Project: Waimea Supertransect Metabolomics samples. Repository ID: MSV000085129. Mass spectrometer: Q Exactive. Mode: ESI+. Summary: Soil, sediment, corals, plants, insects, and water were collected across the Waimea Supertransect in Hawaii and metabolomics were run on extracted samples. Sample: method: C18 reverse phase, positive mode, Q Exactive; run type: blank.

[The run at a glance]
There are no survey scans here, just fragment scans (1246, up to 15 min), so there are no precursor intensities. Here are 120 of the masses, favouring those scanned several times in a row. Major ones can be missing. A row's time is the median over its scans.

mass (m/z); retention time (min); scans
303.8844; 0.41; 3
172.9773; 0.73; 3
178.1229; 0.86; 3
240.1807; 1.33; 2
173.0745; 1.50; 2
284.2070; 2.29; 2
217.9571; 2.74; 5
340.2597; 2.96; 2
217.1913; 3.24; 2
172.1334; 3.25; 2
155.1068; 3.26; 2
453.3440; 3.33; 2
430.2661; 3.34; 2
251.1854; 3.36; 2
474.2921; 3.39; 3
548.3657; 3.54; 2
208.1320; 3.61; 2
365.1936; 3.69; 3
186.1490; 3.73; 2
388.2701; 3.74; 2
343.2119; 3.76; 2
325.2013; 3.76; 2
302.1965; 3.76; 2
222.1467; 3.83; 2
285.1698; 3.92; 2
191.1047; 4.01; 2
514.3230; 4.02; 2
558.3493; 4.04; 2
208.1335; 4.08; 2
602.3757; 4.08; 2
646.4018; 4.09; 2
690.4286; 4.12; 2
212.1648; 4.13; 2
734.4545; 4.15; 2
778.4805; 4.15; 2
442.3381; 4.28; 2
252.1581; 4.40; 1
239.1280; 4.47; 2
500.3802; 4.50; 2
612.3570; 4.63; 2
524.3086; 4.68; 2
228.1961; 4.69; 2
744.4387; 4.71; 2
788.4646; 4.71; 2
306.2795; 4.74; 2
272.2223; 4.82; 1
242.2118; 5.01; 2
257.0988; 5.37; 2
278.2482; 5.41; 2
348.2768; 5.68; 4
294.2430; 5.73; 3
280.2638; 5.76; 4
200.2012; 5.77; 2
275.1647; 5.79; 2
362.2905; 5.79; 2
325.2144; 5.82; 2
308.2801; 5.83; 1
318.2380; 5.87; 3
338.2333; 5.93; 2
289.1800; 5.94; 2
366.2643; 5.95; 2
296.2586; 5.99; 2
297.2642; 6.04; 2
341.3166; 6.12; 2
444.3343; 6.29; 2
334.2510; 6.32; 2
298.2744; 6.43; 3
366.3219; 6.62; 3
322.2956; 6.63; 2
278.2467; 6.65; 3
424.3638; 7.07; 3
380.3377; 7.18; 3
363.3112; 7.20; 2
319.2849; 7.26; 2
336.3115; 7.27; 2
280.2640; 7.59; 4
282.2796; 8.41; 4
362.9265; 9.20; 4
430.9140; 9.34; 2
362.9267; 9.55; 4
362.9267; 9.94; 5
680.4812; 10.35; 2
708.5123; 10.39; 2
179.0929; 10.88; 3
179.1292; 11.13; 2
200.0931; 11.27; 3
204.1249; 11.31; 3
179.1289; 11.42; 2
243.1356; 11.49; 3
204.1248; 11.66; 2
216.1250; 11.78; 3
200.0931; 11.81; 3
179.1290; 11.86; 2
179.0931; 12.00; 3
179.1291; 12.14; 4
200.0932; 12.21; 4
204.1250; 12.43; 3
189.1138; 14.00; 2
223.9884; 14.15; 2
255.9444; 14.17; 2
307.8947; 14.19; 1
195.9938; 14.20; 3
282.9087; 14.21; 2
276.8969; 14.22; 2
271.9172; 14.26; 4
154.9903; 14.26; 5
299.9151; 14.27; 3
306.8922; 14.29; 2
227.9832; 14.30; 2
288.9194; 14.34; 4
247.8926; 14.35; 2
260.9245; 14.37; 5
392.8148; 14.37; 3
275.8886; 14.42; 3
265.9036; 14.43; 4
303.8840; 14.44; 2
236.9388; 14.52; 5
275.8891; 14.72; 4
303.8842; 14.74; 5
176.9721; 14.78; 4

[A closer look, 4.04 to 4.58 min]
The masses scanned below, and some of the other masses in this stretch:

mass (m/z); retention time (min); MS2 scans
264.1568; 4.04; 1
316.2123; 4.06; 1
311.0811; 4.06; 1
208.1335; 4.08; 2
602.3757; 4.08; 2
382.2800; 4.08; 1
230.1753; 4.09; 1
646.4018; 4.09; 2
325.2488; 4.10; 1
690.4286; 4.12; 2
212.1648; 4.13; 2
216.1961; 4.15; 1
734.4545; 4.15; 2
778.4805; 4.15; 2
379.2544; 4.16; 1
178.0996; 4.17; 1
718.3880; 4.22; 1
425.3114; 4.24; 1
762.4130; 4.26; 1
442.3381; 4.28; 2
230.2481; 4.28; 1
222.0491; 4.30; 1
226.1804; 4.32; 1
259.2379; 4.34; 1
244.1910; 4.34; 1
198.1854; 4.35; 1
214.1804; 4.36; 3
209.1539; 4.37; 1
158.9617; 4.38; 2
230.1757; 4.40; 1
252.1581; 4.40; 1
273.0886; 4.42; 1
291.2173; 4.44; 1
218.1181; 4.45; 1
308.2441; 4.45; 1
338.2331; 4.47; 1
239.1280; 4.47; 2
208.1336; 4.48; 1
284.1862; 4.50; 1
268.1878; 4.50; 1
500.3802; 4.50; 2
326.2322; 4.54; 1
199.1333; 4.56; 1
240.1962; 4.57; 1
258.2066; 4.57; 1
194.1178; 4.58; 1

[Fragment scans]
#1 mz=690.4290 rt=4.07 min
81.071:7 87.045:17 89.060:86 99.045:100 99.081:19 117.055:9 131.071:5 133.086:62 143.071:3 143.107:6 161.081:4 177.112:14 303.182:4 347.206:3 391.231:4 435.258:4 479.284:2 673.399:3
Ion C31H64NO15+, likely [M+NH4]+ of C31H60O15; structure open. (p = 0.99). Class: Organooxygen compounds.
Annotated peaks: 81.071 C6H9+; 87.045 C4H7O2+; 89.060 C4H9O2+; 99.045 C5H7O2+; 99.081 C6H11O+; 117.055 C5H9O3+; 131.071 C6H11O3+; 133.086 C6H13O3+; 143.107 C8H15O2+; 161.081 C7H13O4+; 177.112 C8H17O4+; 303.182 C15H27O6+
Possible structures for C31H60O15 [M+NH4]+ (probability): C#CCOCCOCCOCCOCCOCCOCCOCCOCCOCCOCCOCCOCCOCCOCCO: 0.19; C=CC(=O)OCCOCCOCCOCCOCCOCCOCCOCCOCCOCCOCCOCCOCCOCC: 0.06; not listed: 0.75

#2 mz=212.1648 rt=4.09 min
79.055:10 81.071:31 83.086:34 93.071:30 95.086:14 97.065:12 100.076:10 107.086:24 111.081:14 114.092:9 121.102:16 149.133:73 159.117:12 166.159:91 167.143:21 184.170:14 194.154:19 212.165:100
Composition C12H22NO2+; not identified further. (p = 1.00).
Annotated peaks: 79.055 C6H7+; 81.071 C6H9+; 83.086 C6H11+; 93.071 C7H9+; 95.086 C7H11+; 97.065 C6H9O+; 100.076 C5H10NO+; 107.086 C8H11+; 111.081 C7H11O+; 114.092 C6H12NO+ loss of C6H10O; 121.102 C9H13+ loss of C3H9NO2; 149.133 C11H17+ loss of CH5NO2; 159.117 C12H15+ loss of 2 H2O + NH3; 166.159 C11H20N+ loss of CH2O2; 167.143 C11H19O+ loss of CH3NO; 184.170 C11H22NO+ loss of CO; 194.154 C12H20NO+ loss of H2O; 212.165 C12H22NO2+ precursor

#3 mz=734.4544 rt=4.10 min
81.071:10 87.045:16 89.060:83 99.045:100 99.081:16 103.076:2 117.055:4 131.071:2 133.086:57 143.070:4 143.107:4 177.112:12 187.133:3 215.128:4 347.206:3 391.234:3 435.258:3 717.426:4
Ion C33H68NO16+, likely [M+NH4]+ of C33H64O16; structure open. (p = 0.97).
Annotated peaks: 81.071 C6H9+; 87.045 C4H7O2+; 89.060 C4H9O2+; 99.045 C5H7O2+; 99.081 C6H11O+; 117.055 C5H9O3+; 133.086 C6H13O3+; 177.112 C8H17O4+

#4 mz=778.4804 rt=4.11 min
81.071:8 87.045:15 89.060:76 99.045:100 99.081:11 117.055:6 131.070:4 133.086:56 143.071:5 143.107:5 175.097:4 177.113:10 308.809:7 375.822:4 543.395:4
Ion C35H72NO17+, likely [M+NH4]+ of C35H68O17; structure open. (p = 0.98).
Annotated peaks: 81.071 C6H9+; 87.045 C4H7O2+; 89.060 C4H9O2+; 99.045 C5H7O2+; 99.081 C6H11O+; 117.055 C5H9O3+; 131.070 C6H11O3+; 133.086 C6H13O3+; 143.071 C7H11O3+; 143.107 C8H15O2+; 177.113 C8H17O4+
Possible structures for C35H68O17 [M+NH4]+ (probability): C#CCOCCOCCOCCOCCOCCOCCOCCOCCOCCOCCOCCOCCOCCOCCOCCOCCO: 0.16; not listed: 0.84

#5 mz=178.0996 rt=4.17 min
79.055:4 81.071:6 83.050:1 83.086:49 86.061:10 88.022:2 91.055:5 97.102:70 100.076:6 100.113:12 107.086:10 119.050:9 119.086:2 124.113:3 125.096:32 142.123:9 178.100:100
[M+H]+ of C8H16ClNO; best candidate, uncertain: 8-chlorooctanamide, NC(=O)CCCCCCCCl. (p = 0.64). Class: Fatty Acyls.
Annotated peaks: 79.055 C6H7+; 81.071 C6H9+; 83.086 C6H11+ loss of C2H6ClNO; 86.061 C4H8NO+ loss of C4H9Cl; 97.102 C7H13+ loss of CH4ClNO; 100.076 C5H10NO+ loss of C3H7Cl; 100.113 C6H14N+ loss of C2H3ClO; 124.113 C8H14N+; 142.123 C8H16NO+ loss of HCl; 178.100 C8H17ClNO+ precursor
Possible structures for C8H16ClNO [M+H]+ (probability): 8-chlorooctanamide, NC(=O)CCCCCCCCl: 0.64; not listed: 0.36

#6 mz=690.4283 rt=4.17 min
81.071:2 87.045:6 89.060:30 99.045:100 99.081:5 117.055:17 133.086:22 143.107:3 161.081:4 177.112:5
Ion C31H64NO15+, likely [M+NH4]+ of C31H60O15; structure open. (p = 0.99). Class: Organooxygen compounds.
Annotated peaks: 87.045 C4H7O2+; 89.060 C4H9O2+; 99.045 C5H7O2+; 99.081 C6H11O+; 117.055 C5H9O3+; 133.086 C6H13O3+; 161.081 C7H13O4+; 177.112 C8H17O4+
Possible structures for C31H60O15 [M+NH4]+ (probability): C#CCOCCOCCOCCOCCOCCOCCOCCOCCOCCOCCOCCOCCOCCOCCO: 0.19; C=CC(=O)OCCOCCOCCOCCOCCOCCOCCOCCOCCOCCOCCOCCOCCOCC: 0.06; not listed: 0.75

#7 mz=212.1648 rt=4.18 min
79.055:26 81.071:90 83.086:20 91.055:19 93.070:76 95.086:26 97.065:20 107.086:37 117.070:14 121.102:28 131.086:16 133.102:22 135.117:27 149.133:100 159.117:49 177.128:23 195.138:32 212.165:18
Composition C12H22NO2+; not identified further. (p = 1.00).
Annotated peaks: 79.055 C6H7+; 81.071 C6H9+; 83.086 C6H11+; 91.055 C7H7+; 93.070 C7H9+; 95.086 C7H11+; 97.065 C6H9O+; 107.086 C8H11+; 117.070 C9H9+; 121.102 C9H13+ loss of C3H9NO2; 131.086 C10H11+; 133.102 C10H13+; 135.117 C10H15+ loss of C2H7NO2; 149.133 C11H17+ loss of CH5NO2; 159.117 C12H15+ loss of 2 H2O + NH3; 177.128 C12H17O+ loss of H2O + NH3; 195.138 C12H19O2+ loss of NH3; 212.165 C12H22NO2+ precursor

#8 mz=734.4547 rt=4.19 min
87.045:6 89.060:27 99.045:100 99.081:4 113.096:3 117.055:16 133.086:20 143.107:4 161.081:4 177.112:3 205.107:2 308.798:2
Ion C33H68NO16+, likely [M+NH4]+ of C33H64O16; structure open. (p = 0.95).
Annotated peaks: 87.045 C4H7O2+; 89.060 C4H9O2+; 99.045 C5H7O2+; 99.081 C6H11O+; 117.055 C5H9O3+; 133.086 C6H13O3+; 161.081 C7H13O4+

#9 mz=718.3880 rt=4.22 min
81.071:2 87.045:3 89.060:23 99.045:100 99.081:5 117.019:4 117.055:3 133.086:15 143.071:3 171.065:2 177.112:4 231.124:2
Ranked ion formulas (unconfirmed): C31H60NO17+, score 0.25. By mass alone: 133.086 C6H13O3+, 99.081 C6H11O+, 99.045 C5H7O2+, 89.060 C4H9O2+. Often a marker: 89.060 (polyethylene glycol unit); isomers are possible.

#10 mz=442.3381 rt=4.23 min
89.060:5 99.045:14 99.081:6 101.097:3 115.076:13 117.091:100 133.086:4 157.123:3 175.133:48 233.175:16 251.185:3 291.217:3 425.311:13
[M+NH4]+ of C21H44O8; best candidate, uncertain: PPG (7), CC(O)COC(C)COC(C)COC(C)COC(C)COC(C)COC(C)CO. (p = 0.68). Class: Organooxygen compounds.
Annotated peaks: 89.060 C4H9O2+; 99.045 C5H7O2+; 99.081 C6H11O+; 115.076 C6H11O2+; 117.091 C6H13O2+; 175.133 C9H19O3+; 233.175 C12H25O4+; 425.311 C21H45O8+ loss of NH3
Possible structures for C21H44O8 [M+NH4]+ (probability): PPG (7), CC(O)COC(C)COC(C)COC(C)COC(C)COC(C)COC(C)CO: 0.68; CC(O)COCC(C)OCC(C)OCC(C)OCC(C)OCC(C)OCC(C)O: 0.04; not listed: 0.28

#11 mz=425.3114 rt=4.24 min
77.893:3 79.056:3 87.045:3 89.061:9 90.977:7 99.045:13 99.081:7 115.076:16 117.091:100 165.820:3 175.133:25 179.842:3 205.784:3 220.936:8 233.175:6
Appears at about the same time as scan 10, and the two masses fit one molecule, C21H44O8, as [M+NH4]+ there and [M+H]+ here. [M+H]+ of C21H44O8; best candidate, uncertain: PPG (7), CC(O)COC(C)COC(C)COC(C)COC(C)COC(C)COC(C)CO. (p = 0.66). Class: Organooxygen compounds.
Annotated peaks: 89.061 C4H9O2+; 99.045 C5H7O2+; 99.081 C6H11O+; 115.076 C6H11O2+; 117.091 C6H13O2+; 175.133 C9H19O3+; 233.175 C12H25O4+
Possible structures for C21H44O8 [M+H]+ (probability): PPG (7), CC(O)COC(C)COC(C)COC(C)COC(C)COC(C)COC(C)CO: 0.66; CC(O)COCC(C)OCC(C)OCC(C)OCC(C)OCC(C)OCC(C)O: 0.07; OCCCOCCCOCCCOCCCOCCCOCCCOCCCO: 0.06; not listed: 0.21

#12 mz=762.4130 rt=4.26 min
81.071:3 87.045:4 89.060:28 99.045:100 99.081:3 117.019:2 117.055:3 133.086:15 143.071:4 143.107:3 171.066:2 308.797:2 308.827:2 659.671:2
Ion formula probably C34H60N5O14+. Another ion of the same compound would help confirm this. (p = 0.59).
Annotated peaks: 87.045 C4H7O2+; 89.060 C4H9O2+; 99.045 C5H7O2+; 133.086 C6H13O3+; 143.071 C7H11O3+

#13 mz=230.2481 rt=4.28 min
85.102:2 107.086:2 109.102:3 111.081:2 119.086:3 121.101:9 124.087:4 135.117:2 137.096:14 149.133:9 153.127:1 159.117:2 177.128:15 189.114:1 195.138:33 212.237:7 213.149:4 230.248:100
Ion formula probably C14H32NO+.

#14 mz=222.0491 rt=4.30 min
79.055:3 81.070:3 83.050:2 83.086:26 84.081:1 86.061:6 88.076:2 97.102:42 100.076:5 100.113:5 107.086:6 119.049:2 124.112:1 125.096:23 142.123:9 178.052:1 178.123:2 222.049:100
[M+H]+ of C8H16BrNO; best candidate, uncertain: 8-bromooctanamide, NC(=O)CCCCCCCBr. (p = 0.51). Class: Fatty Acyls.
Annotated peaks: 79.055 C6H7+; 81.070 C6H9+; 83.086 C6H11+; 86.061 C4H8NO+; 88.076 C4H10NO+; 97.102 C7H13+; 100.076 C5H10NO+; 100.113 C6H14N+; 107.086 C8H11+; 142.123 C8H16NO+ loss of HBr; 222.049 C8H17BrNO+ precursor
Possible structures for C8H16BrNO [M+H]+ (probability): 8-bromooctanamide, NC(=O)CCCCCCCBr: 0.51; not listed: 0.49

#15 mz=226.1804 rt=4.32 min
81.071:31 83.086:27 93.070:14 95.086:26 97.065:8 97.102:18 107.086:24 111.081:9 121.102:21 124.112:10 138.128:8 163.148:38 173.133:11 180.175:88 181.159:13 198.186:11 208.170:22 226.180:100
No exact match. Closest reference: Brassylic acid, O=C(O)CCCCCCCCCCCC(=O)O ([M+H-H2O]+ 227.1642), shifted by -0.9840 (+HN -O). That gives C13H24NO2+. Most simply O replaced by NH (such as acid to amide), position undetermined. The scaffold is a hypothesis.
Annotated peaks: 81.071 C6H9+; 83.086 C6H11+; 93.070 C7H9+; 95.086 C7H11+; 97.065 C6H9O+; 97.102 C7H13+; 107.086 C8H11+; 111.081 C7H11O+; 121.102 C9H13+; 124.112 C8H14N+; 138.128 C9H16N+ loss of C4H8O2; 163.148 C12H19+ loss of CH5NO2; 173.133 C13H17+ loss of 2 H2O + NH3; 180.175 C12H22N+ loss of CH2O2; 181.159 C12H21O+ loss of CH3NO; 208.170 C13H22NO+ loss of H2O; 226.180 C13H24NO2+ precursor

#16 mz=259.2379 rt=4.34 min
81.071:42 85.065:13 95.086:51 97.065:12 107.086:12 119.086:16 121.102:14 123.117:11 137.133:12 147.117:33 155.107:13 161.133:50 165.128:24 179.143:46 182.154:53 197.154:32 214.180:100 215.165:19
Ranked ion formulas (unconfirmed): C14H31N2O2+, score 0.09. Neutral losses: C2H7N to 214.180. By mass alone: 123.117 C9H15+, 85.065 C5H9O+.

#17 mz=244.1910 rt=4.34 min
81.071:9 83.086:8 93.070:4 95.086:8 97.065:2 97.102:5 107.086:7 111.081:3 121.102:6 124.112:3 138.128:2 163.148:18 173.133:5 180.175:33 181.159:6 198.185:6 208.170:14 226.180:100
Ion C13H26NO3+, likely [M+H]+ of C13H25NO3; structure open. (p = 0.99). Class: Fatty Acyls.
Annotated peaks: 81.071 C6H9+; 83.086 C6H11+; 95.086 C7H11+; 97.102 C7H13+; 107.086 C8H11+; 121.102 C9H13+; 163.148 C12H19+; 173.133 C13H17+; 180.175 C12H22N+ loss of CH2O2 + H2O; 181.159 C12H21O+ loss of CH5NO2; 198.185 C12H24NO+ loss of CH2O2; 208.170 C13H22NO+ loss of 2 H2O; 226.180 C13H24NO2+ loss of H2O
Possible structures for C13H25NO3 [M+H]+ (probability): 13-amino-13-oxotridecanoic acid, NC(=O)CCCCCCCCCCCC(=O)O (in silico): 0.21; not listed: 0.79

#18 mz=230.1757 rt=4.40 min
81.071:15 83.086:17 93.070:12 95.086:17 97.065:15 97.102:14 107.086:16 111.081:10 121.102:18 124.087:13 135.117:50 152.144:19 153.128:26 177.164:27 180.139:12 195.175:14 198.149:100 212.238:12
Ion C12H24NO3+, likely [M+H]+ of C12H23NO3; structure open. (p = 0.96). Class: Fatty Acyls.
Annotated peaks: 81.071 C6H9+; 83.086 C6H11+; 93.070 C7H9+; 95.086 C7H11+; 97.065 C6H9O+; 97.102 C7H13+; 107.086 C8H11+; 111.081 C7H11O+; 121.102 C9H13+; 135.117 C10H15+; 152.144 C10H18N+ loss of C2H6O3; 153.128 C10H17O+ loss of C2H7NO2; 180.139 C11H18NO+; 198.149 C11H20NO2+ loss of CH4O

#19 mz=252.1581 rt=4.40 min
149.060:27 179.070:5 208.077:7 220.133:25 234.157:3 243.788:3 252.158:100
Elutes with scan 18, and the two masses fit one molecule, C12H23NO3, as [M+H]+ there and [M+Na]+ here. So this ion is probably C12H23NNaO3+.

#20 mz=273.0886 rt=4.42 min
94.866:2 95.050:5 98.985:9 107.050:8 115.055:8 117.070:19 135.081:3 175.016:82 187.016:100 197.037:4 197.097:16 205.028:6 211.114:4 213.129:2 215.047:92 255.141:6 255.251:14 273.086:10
Ion formula probably C12H18O5P+. (p = 0.78).
Annotated peaks: 95.050 C6H7O+; 98.985 H4O4P+; 107.050 C7H7O+; 115.055 C9H7+; 117.070 C9H9+; 175.016 C6H8O4P+ loss of C6H10O; 187.016 C7H8O4P+ loss of C5H10O; 205.028 C7H10O5P+ loss of C5H8; 215.047 C9H12O4P+ loss of C3H6O

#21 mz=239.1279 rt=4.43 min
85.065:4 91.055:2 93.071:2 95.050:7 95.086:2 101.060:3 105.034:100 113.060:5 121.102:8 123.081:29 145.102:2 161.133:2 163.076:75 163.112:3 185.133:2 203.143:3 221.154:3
Ion C13H19O4+, likely [M+H]+ of C13H18O4; structure open. (p = 0.97). Class: Benzene and substituted derivatives.
Annotated peaks: 85.065 C5H9O+; 95.050 C6H7O+; 105.034 C7H5O+; 113.060 C6H9O2+; 121.102 C9H13+; 123.081 C8H11O+; 163.076 C10H11O2+ loss of C3H8O2

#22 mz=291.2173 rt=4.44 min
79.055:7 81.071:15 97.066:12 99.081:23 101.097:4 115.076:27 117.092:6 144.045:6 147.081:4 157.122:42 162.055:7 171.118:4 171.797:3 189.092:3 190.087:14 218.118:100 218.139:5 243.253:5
Composition C15H31O5+; not identified further. Another ion of the same compound would help confirm this. (p = 0.94).
Annotated peaks: 79.055 C6H7+; 81.071 C6H9+; 97.066 C6H9O+; 99.081 C6H11O+; 115.076 C6H11O2+; 117.092 C6H13O2+; 157.122 C9H17O2+

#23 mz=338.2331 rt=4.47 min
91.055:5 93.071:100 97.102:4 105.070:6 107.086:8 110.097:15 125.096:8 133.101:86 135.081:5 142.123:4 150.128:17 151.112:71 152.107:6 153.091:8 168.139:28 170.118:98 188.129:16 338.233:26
Composition C19H32NO4+; not identified further. (p = 0.99).
Annotated peaks: 91.055 C7H7+; 93.071 C7H9+; 97.102 C7H13+; 105.070 C8H9+; 107.086 C8H11+; 110.097 C7H12N+; 125.096 C8H13O+; 133.101 C10H13+; 135.081 C9H11O+; 142.123 C8H16NO+; 150.128 C10H16N+; 151.112 C10H15O+; 152.107 C9H14NO+; 153.091 C9H13O2+; 168.139 C10H18NO+; 170.118 C9H16NO2+; 188.129 C9H18NO3+; 338.233 C19H32NO4+ precursor

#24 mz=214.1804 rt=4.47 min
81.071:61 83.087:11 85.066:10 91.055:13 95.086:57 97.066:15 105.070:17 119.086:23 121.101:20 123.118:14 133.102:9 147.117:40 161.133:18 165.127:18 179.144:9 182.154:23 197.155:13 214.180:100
Composition C12H24NO2+; not identified further. (p = 1.00).
Annotated peaks: 81.071 C6H9+; 83.087 C6H11+; 85.066 C5H9O+; 91.055 C7H7+; 95.086 C7H11+; 97.066 C6H9O+; 105.070 C8H9+; 119.086 C9H11+; 121.101 C9H13+; 123.118 C9H15+ loss of C3H9NO2; 133.102 C10H13+; 147.117 C11H15+; 161.133 C12H17+ loss of 2 H2O + NH3; 179.144 C12H19O+ loss of H2O + NH3; 182.154 C11H20NO+ loss of CH4O; 197.155 C12H21O2+ loss of NH3; 214.180 C12H24NO2+ precursor

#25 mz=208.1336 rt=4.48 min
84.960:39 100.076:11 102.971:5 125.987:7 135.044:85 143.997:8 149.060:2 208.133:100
Composition C12H18NO2+; not identified further. (p = 1.00). Class: Benzene and substituted derivatives.
Annotated peaks: 100.076 C5H10NO+; 135.044 C8H7O2+ loss of C4H11N; 208.133 C12H18NO2+ precursor

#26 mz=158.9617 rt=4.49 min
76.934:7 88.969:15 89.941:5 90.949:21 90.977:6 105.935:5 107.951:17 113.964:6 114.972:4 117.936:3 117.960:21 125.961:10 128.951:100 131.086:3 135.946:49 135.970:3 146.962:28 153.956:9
Likely salt cluster ion. (p = 0.80)

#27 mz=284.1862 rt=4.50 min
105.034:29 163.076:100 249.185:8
Ion formula probably C15H26NO4+.

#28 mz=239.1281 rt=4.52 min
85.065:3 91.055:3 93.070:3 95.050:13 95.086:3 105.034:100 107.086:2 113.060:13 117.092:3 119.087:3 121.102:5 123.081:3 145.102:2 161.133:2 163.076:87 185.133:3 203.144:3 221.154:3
Ion C13H19O4+, likely [M+H]+ of C13H18O4; structure open. (p = 0.99).
Annotated peaks: 95.050 C6H7O+; 105.034 C7H5O+; 113.060 C6H9O2+; 121.102 C9H13+; 163.076 C10H11O2+ loss of C3H8O2

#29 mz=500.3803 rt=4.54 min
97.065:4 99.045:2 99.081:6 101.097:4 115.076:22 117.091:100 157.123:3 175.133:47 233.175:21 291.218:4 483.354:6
[M+NH4]+ of C24H50O9; best candidate, uncertain: PPG (8), CC(O)COC(C)COC(C)COC(C)COC(C)COC(C)COC(C)COC(C)CO. (p = 0.66).
Annotated peaks: 99.081 C6H11O+; 115.076 C6H11O2+; 117.091 C6H13O2+; 175.133 C9H19O3+; 233.175 C12H25O4+; 483.354 C24H51O9+ loss of NH3
Possible structures for C24H50O9 [M+NH4]+ (probability): PPG (8), CC(O)COC(C)COC(C)COC(C)COC(C)COC(C)COC(C)COC(C)CO: 0.66; OCCCOCCCOCCCOCCCOCCCOCCCOCCCOCCCO: 0.05; CC(O)COC(C)COC(C)COC(C)COCC(C)OCC(C)OCC(C)OCC(C)O: 0.04; not listed: 0.25

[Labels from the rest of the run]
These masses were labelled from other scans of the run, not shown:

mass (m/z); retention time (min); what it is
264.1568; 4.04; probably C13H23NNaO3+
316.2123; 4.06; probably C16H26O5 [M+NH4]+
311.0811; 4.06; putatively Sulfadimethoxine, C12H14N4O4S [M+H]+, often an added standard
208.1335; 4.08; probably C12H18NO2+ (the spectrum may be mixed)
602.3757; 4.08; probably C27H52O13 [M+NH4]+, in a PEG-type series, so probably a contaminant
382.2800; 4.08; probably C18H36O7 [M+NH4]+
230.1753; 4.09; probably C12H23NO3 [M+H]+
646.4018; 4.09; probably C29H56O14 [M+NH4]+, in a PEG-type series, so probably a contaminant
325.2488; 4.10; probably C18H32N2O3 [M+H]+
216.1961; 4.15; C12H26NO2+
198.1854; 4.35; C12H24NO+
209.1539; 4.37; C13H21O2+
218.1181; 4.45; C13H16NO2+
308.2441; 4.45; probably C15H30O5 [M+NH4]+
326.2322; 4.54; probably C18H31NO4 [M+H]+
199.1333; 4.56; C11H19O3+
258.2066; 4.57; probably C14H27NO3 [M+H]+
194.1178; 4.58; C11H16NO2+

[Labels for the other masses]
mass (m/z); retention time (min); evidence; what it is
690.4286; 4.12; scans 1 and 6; probably C31H60O15 [M+NH4]+, in a PEG-type series, so probably a contaminant
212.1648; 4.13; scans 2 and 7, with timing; probably [M+H-H2O]+ of the molecule that gives 230.1753 (C12H23NO3)
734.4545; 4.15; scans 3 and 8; probably C33H64O16 [M+NH4]+, in a PEG-type series, so probably a contaminant
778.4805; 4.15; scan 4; probably C35H68O17 [M+NH4]+, in a PEG-type series, so probably a contaminant
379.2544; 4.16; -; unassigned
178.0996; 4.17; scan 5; tentatively 8-chlorooctanamide, C8H16ClNO [M+H]+
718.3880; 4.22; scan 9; unassigned
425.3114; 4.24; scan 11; tentatively PPG (7), C21H44O8 [M+H]+, usually a lab contaminant
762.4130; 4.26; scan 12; tentatively C34H60N5O14+
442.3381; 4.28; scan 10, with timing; probably [M+NH4]+ of the molecule that gives 425.3114 (tentatively PPG (7)), usually a lab contaminant
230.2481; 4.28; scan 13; tentatively C14H32NO+
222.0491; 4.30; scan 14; tentatively 8-bromooctanamide, C8H16BrNO [M+H]+
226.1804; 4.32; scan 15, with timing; probably [M+H-H2O]+ of the molecule that gives 244.1910 (C13H25NO3)
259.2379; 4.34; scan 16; unassigned
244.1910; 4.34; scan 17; probably C13H25NO3 [M+H]+
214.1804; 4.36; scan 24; C12H24NO2+
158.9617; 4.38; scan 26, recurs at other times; probably a salt cluster ion (perhaps background, or a peak's tail)
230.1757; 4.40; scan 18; probably C12H23NO3 [M+H]+
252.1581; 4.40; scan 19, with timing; probably [M+Na]+ of the molecule that gives 230.1757 (C12H23NO3)
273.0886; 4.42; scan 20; tentatively C12H18O5P+
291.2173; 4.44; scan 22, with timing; probably [M+H]+ of the molecule that gives 308.2441 (C15H30O5)
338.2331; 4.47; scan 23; C19H32NO4+
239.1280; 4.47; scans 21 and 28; probably C13H18O4 [M+H]+
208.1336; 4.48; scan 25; C12H18NO2+
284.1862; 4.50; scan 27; tentatively C15H26NO4+
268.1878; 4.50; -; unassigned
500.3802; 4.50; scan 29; tentatively PPG (8), C24H50O9 [M+NH4]+, usually a lab contaminant
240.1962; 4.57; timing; probably [M+H-H2O]+ of the molecule that gives 258.2066 (C14H27NO3)

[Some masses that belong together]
- At 4.09 min, 2 masses probably come from one molecule, C12H23NO3: 230.1753 [M+H]+ and 212.1648 [M+H-H2O]+.
- At 4.24 min, 2 masses probably come from one molecule, tentatively PPG (7) (C21H44O8), usually a lab contaminant: 425.3114 [M+H]+ and 442.3381 [M+NH4]+.
- At 4.34 min, 2 masses probably come from one molecule, C13H25NO3: 244.1910 [M+H]+ and 226.1804 [M+H-H2O]+.
- At 4.40 min, 2 masses probably come from one molecule, C12H23NO3: 230.1757 [M+H]+ and 252.1581 [M+Na]+.
- At 4.45 min, 2 masses probably come from one molecule, C15H30O5: 308.2441 [M+NH4]+ and 291.2173 [M+H]+.
- At 4.57 min, 2 masses probably come from one molecule, C14H27NO3: 258.2066 [M+H]+ and 240.1962 [M+H-H2O]+.